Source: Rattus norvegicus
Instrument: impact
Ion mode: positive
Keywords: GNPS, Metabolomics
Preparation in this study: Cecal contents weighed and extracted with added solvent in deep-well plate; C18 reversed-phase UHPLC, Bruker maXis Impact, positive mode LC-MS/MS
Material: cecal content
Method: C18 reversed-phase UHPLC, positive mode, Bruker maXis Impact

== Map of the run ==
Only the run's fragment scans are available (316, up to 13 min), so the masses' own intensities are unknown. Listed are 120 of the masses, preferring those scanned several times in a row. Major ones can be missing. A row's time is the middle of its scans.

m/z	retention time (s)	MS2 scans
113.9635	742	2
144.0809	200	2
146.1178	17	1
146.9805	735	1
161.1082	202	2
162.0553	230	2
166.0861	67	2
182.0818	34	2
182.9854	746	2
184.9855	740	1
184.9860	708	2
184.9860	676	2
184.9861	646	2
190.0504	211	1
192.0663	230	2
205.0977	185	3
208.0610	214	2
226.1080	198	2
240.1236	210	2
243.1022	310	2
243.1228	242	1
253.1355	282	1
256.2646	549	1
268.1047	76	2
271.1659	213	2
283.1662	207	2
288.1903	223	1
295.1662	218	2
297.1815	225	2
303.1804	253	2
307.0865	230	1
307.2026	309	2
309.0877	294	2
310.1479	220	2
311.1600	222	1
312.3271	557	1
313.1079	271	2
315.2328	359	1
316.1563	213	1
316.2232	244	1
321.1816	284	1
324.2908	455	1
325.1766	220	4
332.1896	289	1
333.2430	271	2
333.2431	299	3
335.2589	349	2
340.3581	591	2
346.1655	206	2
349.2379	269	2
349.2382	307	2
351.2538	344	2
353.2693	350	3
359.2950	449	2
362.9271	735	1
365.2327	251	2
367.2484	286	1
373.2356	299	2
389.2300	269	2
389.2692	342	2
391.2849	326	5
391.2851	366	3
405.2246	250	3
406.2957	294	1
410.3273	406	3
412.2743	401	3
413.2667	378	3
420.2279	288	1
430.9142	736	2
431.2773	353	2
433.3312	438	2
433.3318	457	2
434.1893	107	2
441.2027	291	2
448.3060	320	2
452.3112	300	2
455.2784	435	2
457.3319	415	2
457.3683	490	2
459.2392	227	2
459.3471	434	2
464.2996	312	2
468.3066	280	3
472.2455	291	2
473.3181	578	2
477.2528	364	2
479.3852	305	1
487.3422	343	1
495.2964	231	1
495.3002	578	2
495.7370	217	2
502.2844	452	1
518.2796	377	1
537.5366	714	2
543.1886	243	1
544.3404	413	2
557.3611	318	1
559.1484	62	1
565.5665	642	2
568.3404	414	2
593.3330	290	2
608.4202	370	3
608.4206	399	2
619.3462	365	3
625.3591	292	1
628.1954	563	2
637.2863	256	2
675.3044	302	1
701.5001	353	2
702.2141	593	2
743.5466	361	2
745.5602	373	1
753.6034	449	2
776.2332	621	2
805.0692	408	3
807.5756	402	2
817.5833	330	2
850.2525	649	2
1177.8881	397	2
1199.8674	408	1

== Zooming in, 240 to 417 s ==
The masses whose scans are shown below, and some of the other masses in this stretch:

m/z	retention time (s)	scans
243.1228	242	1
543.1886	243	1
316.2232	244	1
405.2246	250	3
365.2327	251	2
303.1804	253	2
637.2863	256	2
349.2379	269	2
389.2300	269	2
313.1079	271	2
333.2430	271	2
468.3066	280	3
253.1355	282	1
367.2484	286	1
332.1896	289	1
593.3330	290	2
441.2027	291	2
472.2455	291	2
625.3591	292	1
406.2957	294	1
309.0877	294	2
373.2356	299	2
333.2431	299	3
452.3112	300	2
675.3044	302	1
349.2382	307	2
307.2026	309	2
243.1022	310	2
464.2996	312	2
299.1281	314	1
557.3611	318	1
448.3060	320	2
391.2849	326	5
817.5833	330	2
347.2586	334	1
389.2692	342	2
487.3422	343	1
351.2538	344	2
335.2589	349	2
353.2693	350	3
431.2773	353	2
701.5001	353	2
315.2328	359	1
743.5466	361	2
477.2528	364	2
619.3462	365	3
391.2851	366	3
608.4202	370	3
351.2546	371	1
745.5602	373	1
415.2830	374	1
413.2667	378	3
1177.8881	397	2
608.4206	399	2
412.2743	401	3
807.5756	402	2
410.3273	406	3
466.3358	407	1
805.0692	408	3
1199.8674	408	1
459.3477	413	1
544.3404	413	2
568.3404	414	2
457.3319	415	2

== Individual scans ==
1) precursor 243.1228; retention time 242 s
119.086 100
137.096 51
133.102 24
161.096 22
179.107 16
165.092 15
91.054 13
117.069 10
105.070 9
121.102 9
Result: Likely formula C12H18O5 ([M+H]+, ion C12H19O5+). (p = 0.97).
Peak formulas, by exact mass: 91.054: C7H7+; 105.070: C8H9+; 119.086: C9H11+; 121.102: C9H13+; 133.102: C10H13+; 137.096: C9H13O+; 161.096: C11H13O+; 165.092: C10H13O2+ loss of C2H6O3; 179.107: C11H15O2+ loss of CH2O2 + H2O

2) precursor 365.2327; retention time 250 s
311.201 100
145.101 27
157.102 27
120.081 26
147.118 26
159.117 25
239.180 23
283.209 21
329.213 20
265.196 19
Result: Formula only (level 4): ion C21H33O5+; adduct uncertain.
Peak formulas, by exact mass: 145.101: C11H13+; 157.102: C12H13+; 159.117: C12H15+; 239.180: C18H23+; 265.196: C20H25+; 311.201: C21H27O2+ loss of 3 H2O

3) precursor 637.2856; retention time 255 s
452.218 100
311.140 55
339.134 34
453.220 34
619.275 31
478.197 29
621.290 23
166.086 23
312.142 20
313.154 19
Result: Likely formula C33H40N4O9 ([M+H]+, ion C33H41N4O9+). (p = 0.93).
Peak formulas, by exact mass: 166.086: C9H12NO2+; 311.140: C18H19N2O3+; 313.154: C18H21N2O3+; 339.134: C19H19N2O4+; 452.218: C25H30N3O5+; 478.197: C26H28N3O6+; 619.275: C33H39N4O8+ loss of H2O
Ranked candidates for C33H40N4O9 [M+H]+: CC1=C(CCC(=O)O)C(=Cc2[nH]c(CC3NC(=O)C(C(O)CO)=C3C)c(C)c2CCC(=O)O)N=C1C=C1NC(=O)C(C)=C1CCO (in silico), p=6%; Cc1c(C=O)[nH]c(Cc2[nH]c3c(c2C)C(=O)C(C(=O)O)C3c2[nH]c(CC3NC(=O)C(CO)C3C)c(C)c2CCC(=O)O)c1CCO (in silico), p=4%; something else, p=90%

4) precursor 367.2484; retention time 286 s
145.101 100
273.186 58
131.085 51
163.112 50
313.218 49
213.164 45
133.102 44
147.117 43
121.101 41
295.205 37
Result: Likely formula C21H34O5 ([M+H]+, ion C21H35O5+). (p = 0.98). Class: Steroids and steroid derivatives.
Peak formulas, by exact mass: 121.101: C9H13+; 131.085: C10H11+; 133.102: C10H13+; 145.101: C11H13+; 147.117: C11H15+; 163.112: C11H15O+; 273.186: C18H25O2+; 295.205: C21H27O+; 313.218: C21H29O2+ loss of 3 H2O
Ranked candidates for C21H34O5 [M+H]+: CC12CCC(O)CC1CCC1C2C(O)CC2(C)C1CCC2(O)C(=O)CO, p=28%; CC(=O)C1C(O)CC2C3CC(O)C4(O)CC(O)CCC4(C)C3CCC21C, p=4%; CC(=O)C1(O)C(O)CC2C3CC(O)C4CC(O)CCC4(C)C3CCC21C (in silico), p=3%; something else, p=65%

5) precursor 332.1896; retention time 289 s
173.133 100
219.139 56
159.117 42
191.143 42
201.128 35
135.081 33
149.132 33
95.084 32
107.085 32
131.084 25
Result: Composition C16H30NO4S+; not identified further. (p = 0.90).
Peak formulas, by exact mass: 107.085: C8H11+; 135.081: C9H11O+; 149.132: C11H17+; 159.117: C12H15+; 173.133: C13H17+; 191.143: C13H19O+; 201.128: C14H17O+; 219.139: C14H19O2+

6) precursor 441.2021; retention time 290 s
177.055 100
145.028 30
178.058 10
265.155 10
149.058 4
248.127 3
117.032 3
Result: [M+H]+, C24H28N2O6, COc1cc(C=CC(=O)NCCCCNC(=O)C=Cc2ccc(O)c(OC)c2)ccc1O, Diferuloyl putrescine [level 2] A positional isomer or stereoisomer could give the same spectrum. Class: Phenols.
Peak formulas, by exact mass: 145.028: C9H5O2+; 177.055: C10H9O3+ feruloyl acylium; 248.127: C14H18NO3+ (piece *CCCCNC(=O)C=Cc1ccc(O)c(OC)c1); 265.155: C14H21N2O3+ (piece *NCCCCNC(=O)C=Cc1ccc(O)c(OC)c1)

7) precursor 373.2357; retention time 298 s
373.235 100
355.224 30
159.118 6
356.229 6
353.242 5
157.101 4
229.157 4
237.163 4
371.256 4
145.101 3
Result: Composition C21H34NaO4+; not identified further. (p = 0.96).
Peak formulas, by exact mass: 145.101: C11H13+; 157.101: C12H13+; 159.118: C12H15+; 229.157: C14H22NaO+; 237.163: C18H21+; 355.224: C21H32NaO3+ loss of H2O; 373.235: C21H34NaO4+ (precursor)
Ranked candidates for C21H34O4 [M+Na]+: 5-trans U-46619, CCCCCC(O)C=CC1C2CC(CO2)C1CC=CCCCC(=O)O, p=10%; Isocarbacyclin, CCCCCC(O)C=CC1C(O)CC2C=C(CCCCC(=O)O)CC21, p=7%; CCCCCC(O)C=CC1C2CCC(O2)C1CC=CCCCC(=O)O, p=5%; CC(O)C1CCC2C3CC(=O)C4CC(O)C(O)CC4(C)C3CCC12C, p=4%; something else, p=74%

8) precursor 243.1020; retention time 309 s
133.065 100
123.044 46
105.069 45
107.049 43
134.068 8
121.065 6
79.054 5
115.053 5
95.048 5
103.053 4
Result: C15H14O3, seen as [M+H]+. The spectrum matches Equol, Oc1ccc(C2COc3cc(O)ccc3C2)cc1 (MSI level 2). (Phenylpropanoids and polyketides > Isoflavonoids).
Peak formulas, by exact mass: 79.054: C6H7+; 105.069: C8H9+; 107.049: C7H7O+ hydroxybenzyl; 121.065: C8H9O+; 123.044: C7H7O2+; 133.065: C9H9O+

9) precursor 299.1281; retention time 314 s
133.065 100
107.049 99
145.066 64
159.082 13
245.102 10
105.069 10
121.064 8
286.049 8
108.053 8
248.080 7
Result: Composition C18H19O4+; not identified further. This ion alone may not settle the call. (p = 0.93).
Peak formulas, by exact mass: 105.069: C8H9+; 107.049: C7H7O+; 133.065: C9H9O+

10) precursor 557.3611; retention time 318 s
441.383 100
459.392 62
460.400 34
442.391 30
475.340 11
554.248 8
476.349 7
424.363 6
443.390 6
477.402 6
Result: Likely formula C29H52N2O6S ([M+H]+, ion C29H53N2O6S+). (p = 0.91). Class: Steroids and steroid derivatives.
Peak formulas, by exact mass: 424.363: C26H50NOS+; 442.391: C26H52NO4+; 475.340: C29H47O5+
Ranked candidates for C29H52N2O6S [M+H]+: CC(CCC(=O)NCCCCCN)C1CCC2C3CCC4CC(OS(=O)(=O)O)CCC4(C)C3CC(O)C12C (in silico), p=8%; CC(CCC(=O)NCCCCCN)C1CCC2C3C(O)CC4CC(OS(=O)(=O)O)CCC4(C)C3CCC12C (in silico), p=7%; something else, p=85%

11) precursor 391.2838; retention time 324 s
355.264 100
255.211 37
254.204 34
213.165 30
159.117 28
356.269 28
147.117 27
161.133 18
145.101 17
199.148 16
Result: Composition C24H39O4+; not identified further. (p = 1.00). Class: Steroids and steroid derivatives.
Peak formulas, by exact mass: 145.101: C11H13+; 147.117: C11H15+; 159.117: C12H15+; 161.133: C12H17+; 199.148: C15H19+; 213.165: C16H21+; 254.204: C19H26+•; 255.211: C19H27+; 355.264: C24H35O2+ loss of 2 H2O

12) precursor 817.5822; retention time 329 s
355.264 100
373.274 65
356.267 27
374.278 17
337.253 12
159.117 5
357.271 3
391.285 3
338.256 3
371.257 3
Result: Composition C48H81O10+; not identified further. (p = 1.00). Class: Steroids and steroid derivatives.
Peak formulas, by exact mass: 159.117: C12H15+; 337.253: C24H33O+; 355.264: C24H35O2+; 373.274: C24H37O3+

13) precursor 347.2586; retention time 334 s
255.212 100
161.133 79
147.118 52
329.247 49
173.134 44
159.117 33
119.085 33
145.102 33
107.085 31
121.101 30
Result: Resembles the [M+H-2H2O]+ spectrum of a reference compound (CC(C(O)CC(=O)O)C1CCC2C3C(O)CC4CC(O)CCC4(C)C3CCC12C, m/z 373.2737); the precursor differs by -C2H2. (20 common, 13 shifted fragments) Ion formula C22H35O3+. The formula is firmer than the structure.
Peak formulas, by exact mass: 107.085: C8H11+; 119.085: C9H11+; 121.101: C9H13+; 145.102: C11H13+; 147.118: C11H15+; 159.117: C12H15+; 161.133: C12H17+; 255.212: C19H27+ loss of C3H8O3; 329.247: C22H33O2+ loss of H2O

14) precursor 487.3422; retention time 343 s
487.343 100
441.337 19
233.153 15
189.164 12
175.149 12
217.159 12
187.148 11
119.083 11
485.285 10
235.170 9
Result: Likely formula C30H46O5 ([M+H]+, ion C30H47O5+). (p = 0.94). Class: Prenol lipids.
Peak formulas, by exact mass: 175.149: C13H19+; 187.148: C14H19+; 189.164: C14H21+; 217.159: C15H21O+; 233.153: C15H21O2+; 235.170: C15H23O2+; 441.337: C29H45O3+ loss of CH2O2; 487.343: C30H47O5+ (precursor)

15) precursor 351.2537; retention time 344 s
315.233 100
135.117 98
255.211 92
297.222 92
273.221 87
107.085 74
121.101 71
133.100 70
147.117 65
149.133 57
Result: Likely formula C21H34O4 ([M+H]+, ion C21H35O4+). (p = 0.89).
Peak formulas, by exact mass: 107.085: C8H11+; 121.101: C9H13+; 133.100: C10H13+; 135.117: C10H15+; 147.117: C11H15+; 149.133: C11H17+; 255.211: C19H27+; 273.221: C19H29O+ loss of C2H6O3; 297.222: C21H29O+ loss of 3 H2O; 315.233: C21H31O2+ loss of 2 H2O

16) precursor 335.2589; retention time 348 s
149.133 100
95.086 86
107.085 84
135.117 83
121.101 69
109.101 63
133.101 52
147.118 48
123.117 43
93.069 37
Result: Composition C21H35O3+; not identified further. (p = 1.00).
Peak formulas, by exact mass: 93.069: C7H9+; 95.086: C7H11+; 107.085: C8H11+; 109.101: C8H13+; 121.101: C9H13+; 123.117: C9H15+; 133.101: C10H13+; 135.117: C10H15+; 149.133: C11H17+

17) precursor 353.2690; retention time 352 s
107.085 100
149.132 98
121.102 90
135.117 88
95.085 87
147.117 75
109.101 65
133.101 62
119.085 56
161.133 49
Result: Likely formula C21H36O4 ([M+H]+, ion C21H37O4+). (p = 0.84).
Peak formulas, by exact mass: 95.085: C7H11+; 107.085: C8H11+; 109.101: C8H13+; 119.085: C9H11+; 121.102: C9H13+; 133.101: C10H13+; 135.117: C10H15+; 147.117: C11H15+; 149.132: C11H17+; 161.133: C12H17+

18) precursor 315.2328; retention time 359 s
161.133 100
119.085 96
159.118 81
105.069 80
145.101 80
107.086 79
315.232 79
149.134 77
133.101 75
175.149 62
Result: Composition C21H31O2+; not identified further. (p = 1.00). Class: Steroids and steroid derivatives.
Peak formulas, by exact mass: 105.069: C8H9+; 107.086: C8H11+; 119.085: C9H11+; 133.101: C10H13+; 145.101: C11H13+; 159.118: C12H15+; 161.133: C12H17+; 315.232: C21H31O2+ (precursor)

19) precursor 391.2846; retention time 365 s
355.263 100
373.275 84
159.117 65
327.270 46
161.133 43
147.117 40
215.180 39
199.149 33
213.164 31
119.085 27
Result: Likely formula C24H38O4 ([M+H]+, ion C24H39O4+). (p = 0.79). Class: Steroids and steroid derivatives.
Peak formulas, by exact mass: 119.085: C9H11+; 147.117: C11H15+; 159.117: C12H15+; 161.133: C12H17+; 213.164: C16H21+; 215.180: C16H23+; 327.270: C23H35O+ loss of CH2O2 + H2O; 355.263: C24H35O2+ loss of 2 H2O; 373.275: C24H37O3+ loss of H2O
Ranked candidates for C24H38O4 [M+H]+: CC(CCC(=O)O)C1CCC2C3CC(=O)C4CC(O)CCC4(C)C3CCC12C, p=9%; 3beta,7beta-Dihydroxychol-5-en-24-oic Acid, CC(CCC(=O)O)C1CCC2C3C(O)C=C4CC(O)CCC4(C)C3CCC12C, p=5%; something else, p=86%

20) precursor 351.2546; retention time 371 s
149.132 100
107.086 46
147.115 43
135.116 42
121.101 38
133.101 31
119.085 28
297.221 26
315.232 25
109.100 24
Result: Composition C21H35O4+; not identified further. (p = 1.00).
Peak formulas, by exact mass: 107.086: C8H11+; 119.085: C9H11+; 121.101: C9H13+; 133.101: C10H13+; 135.116: C10H15+; 149.132: C11H17+; 297.221: C21H29O+ loss of 3 H2O; 315.232: C21H31O2+ loss of 2 H2O
Ranked candidates for C21H34O4 [M+H]+: Pregnanetriolone, CC(O)C1(O)CCC2C3CCC4CC(O)CCC4(C)C3C(=O)CC21C, p=6%; Tetrahydrocorticosterone, CC12CC(O)C3C(CCC4CC(O)CCC43C)C1CCC2C(=O)CO, p=6%; Tetrahydrodeoxycortisol, CC12CCC(O)CC1CCC1C2CCC2(C)C1CCC2(O)C(=O)CO, p=5%; CC12CCC(O)CC1CCC1C2CCC2(C)C1CCC2(O)CC(=O)O, p=5%; something else, p=78%

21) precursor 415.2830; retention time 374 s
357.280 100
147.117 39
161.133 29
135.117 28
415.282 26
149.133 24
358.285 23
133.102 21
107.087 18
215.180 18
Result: ChenoDeoxyCholic acid, CC(CCC(=O)O)C1CCC2C3C(O)CC4CC(O)CCC4(C)C3CCC12C or a close isomer (C24H40O4, [M+Na]+). (p = 0.93). Class: Steroids and steroid derivatives.
Peak formulas, by exact mass: 133.102: C10H13+; 135.117: C10H15+; 147.117: C11H15+; 149.133: C11H17+; 161.133: C12H17+; 215.180: C16H23+; 357.280: C24H37O2+; 415.282: C24H40NaO4+ (precursor)

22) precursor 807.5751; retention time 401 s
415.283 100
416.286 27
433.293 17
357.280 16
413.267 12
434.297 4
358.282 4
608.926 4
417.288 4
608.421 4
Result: Composition C48H80NaO8+; not identified further. (p = 1.00).
Peak formulas, by exact mass: 357.280: C24H37O2+

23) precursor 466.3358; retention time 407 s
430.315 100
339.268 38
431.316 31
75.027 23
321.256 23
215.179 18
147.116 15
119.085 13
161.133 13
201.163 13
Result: Likely formula C27H47NO3S ([M+H]+, ion C27H48NO3S+). (p = 0.96).
Peak formulas, by exact mass: 75.027: C3H7S+; 119.085: C9H11+; 147.116: C11H15+; 161.133: C12H17+; 201.163: C15H21+; 215.179: C16H23+; 321.256: C24H33+; 339.268: C24H35O+; 430.315: C27H44NOS+ loss of 2 H2O
Ranked candidates for C27H47NO3S [M+H]+: CSCCNC(=O)CCC(C)C1CCC2C3CCC4CC(O)CCC4(C)C3CC(O)C12C, p=54%; CSCCNC(=O)CCC(C)C1CCC2C3C(O)CC4CC(O)CCC4(C)C3CCC12C, p=6%; something else, p=40%

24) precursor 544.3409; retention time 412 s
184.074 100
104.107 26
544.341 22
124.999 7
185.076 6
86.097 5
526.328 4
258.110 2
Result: Level 3: LPC 20:4 | C28H50NO7P | [M+H]+.
Peak formulas, by exact mass: 86.097: C5H12N+; 104.107: C5H14NO+; 124.999: C2H6O4P+; 184.074: C5H15NO4P+; 544.341: C28H51NO7P+ (precursor)

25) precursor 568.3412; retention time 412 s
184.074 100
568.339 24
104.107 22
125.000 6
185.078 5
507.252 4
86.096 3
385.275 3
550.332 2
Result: Fragments are those of a lysophosphatidylcholine. Mass fits LPC 22:6, C30H50NO7P, as [M+H]+.
Peak formulas, by exact mass: 104.107: C5H14NO+; 125.000: C2H6O4P+; 184.074: C5H15NO4P+; 568.339: C30H51NO7P+ (precursor)

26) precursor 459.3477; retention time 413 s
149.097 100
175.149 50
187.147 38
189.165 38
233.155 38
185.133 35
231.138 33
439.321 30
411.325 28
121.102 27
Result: Composition C29H47O4+; not identified further. (p = 0.99).
Peak formulas, by exact mass: 121.102: C9H13+; 149.097: C10H13O+; 175.149: C13H19+; 185.133: C14H17+; 231.138: C15H19O2+; 233.155: C15H21O2+; 411.325: C28H43O2+ loss of CH4O2

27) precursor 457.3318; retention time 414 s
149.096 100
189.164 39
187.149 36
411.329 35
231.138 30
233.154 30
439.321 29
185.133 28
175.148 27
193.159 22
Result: Likely formula C29H44O4 ([M+H]+, ion C29H45O4+). (p = 0.85).
Peak formulas, by exact mass: 149.096: C10H13O+; 175.148: C13H19+; 185.133: C14H17+; 187.149: C14H19+; 189.164: C14H21+; 193.159: C13H21O+; 231.138: C15H19O2+; 233.154: C15H21O2+; 439.321: C29H43O3+ loss of H2O
Ranked candidates for C29H44O4 [M+H]+: 30-Norhederagenin, C=C1CCC2(C(=O)O)CCC3(C)C(=CCC4C5(C)CCC(O)C(C)(CO)C5CCC43C)C2C1, p=11%; CC(C)=CCCC1=C2C(CC3(C)C2CC(O)C2C4(C)CCC(O)C(C)C4CCC23C)OC1=O, p=4%; something else, p=85%

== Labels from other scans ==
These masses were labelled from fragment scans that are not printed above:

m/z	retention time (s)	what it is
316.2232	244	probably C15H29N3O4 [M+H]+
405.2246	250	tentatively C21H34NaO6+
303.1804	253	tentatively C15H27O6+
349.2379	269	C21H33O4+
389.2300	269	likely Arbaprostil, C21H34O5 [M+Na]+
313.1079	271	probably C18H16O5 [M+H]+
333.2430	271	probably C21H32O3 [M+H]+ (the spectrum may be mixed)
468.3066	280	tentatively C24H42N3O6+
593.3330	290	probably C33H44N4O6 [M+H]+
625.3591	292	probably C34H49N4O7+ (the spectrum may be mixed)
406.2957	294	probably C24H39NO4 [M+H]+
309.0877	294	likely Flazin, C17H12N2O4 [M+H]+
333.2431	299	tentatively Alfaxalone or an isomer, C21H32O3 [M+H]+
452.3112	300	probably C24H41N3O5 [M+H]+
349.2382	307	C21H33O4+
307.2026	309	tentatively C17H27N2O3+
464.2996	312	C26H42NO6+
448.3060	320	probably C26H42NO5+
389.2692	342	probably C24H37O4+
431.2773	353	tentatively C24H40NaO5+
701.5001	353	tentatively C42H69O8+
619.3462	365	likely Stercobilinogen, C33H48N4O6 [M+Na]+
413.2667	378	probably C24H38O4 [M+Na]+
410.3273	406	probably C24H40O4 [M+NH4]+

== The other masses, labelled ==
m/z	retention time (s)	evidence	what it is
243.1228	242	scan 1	probably C12H18O5 [M+H]+
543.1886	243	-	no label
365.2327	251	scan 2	C21H33O5+
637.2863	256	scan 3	probably C33H40N4O9 [M+H]+
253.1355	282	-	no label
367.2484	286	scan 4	probably C21H34O5 [M+H]+
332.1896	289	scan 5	C16H30NO4S+
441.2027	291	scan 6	putatively Diferuloyl putrescine, C24H28N2O6 [M+H]+
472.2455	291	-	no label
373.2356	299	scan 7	C21H34NaO4+
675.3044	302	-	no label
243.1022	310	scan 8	putatively Equol, C15H14O3 [M+H]+
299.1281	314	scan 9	probably C18H19O4+
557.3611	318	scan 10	probably C29H52N2O6S [M+H]+
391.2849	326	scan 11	C24H39O4+
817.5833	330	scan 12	C48H81O10+
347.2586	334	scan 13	C22H35O3+
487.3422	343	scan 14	probably C30H46O5 [M+H]+
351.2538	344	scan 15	probably C21H34O4 [M+H]+
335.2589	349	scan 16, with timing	probably [M+H-H2O]+ of the molecule that gives 353.2693 (C21H36O4)
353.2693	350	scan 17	probably C21H36O4 [M+H]+
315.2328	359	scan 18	C21H31O2+
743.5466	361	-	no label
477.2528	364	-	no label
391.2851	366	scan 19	probably C24H38O4 [M+H]+
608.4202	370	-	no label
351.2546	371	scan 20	C21H35O4+
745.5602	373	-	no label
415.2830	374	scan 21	ChenoDeoxyCholic acid or an isomer, C24H40O4 [M+Na]+
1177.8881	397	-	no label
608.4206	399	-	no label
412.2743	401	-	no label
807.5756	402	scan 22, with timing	probably [2M+Na]+ of the molecule that gives 410.3273 (C24H40O4)
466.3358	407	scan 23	probably C27H47NO3S [M+H]+
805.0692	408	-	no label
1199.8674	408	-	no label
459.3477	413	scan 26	C29H47O4+
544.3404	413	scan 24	LPC 20:4, C28H50NO7P [M+H]+
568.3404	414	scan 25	LPC 22:6, C30H50NO7P [M+H]+
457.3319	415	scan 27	probably C29H44O4 [M+H]+

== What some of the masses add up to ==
- At 350 s, 2 masses probably come from one molecule, C21H36O4: 353.2693 [M+H]+ and 335.2589 [M+H-H2O]+.
- At 406 s, 2 masses probably come from one molecule, C24H40O4: 410.3273 [M+NH4]+ and 807.5756 [2M+Na]+.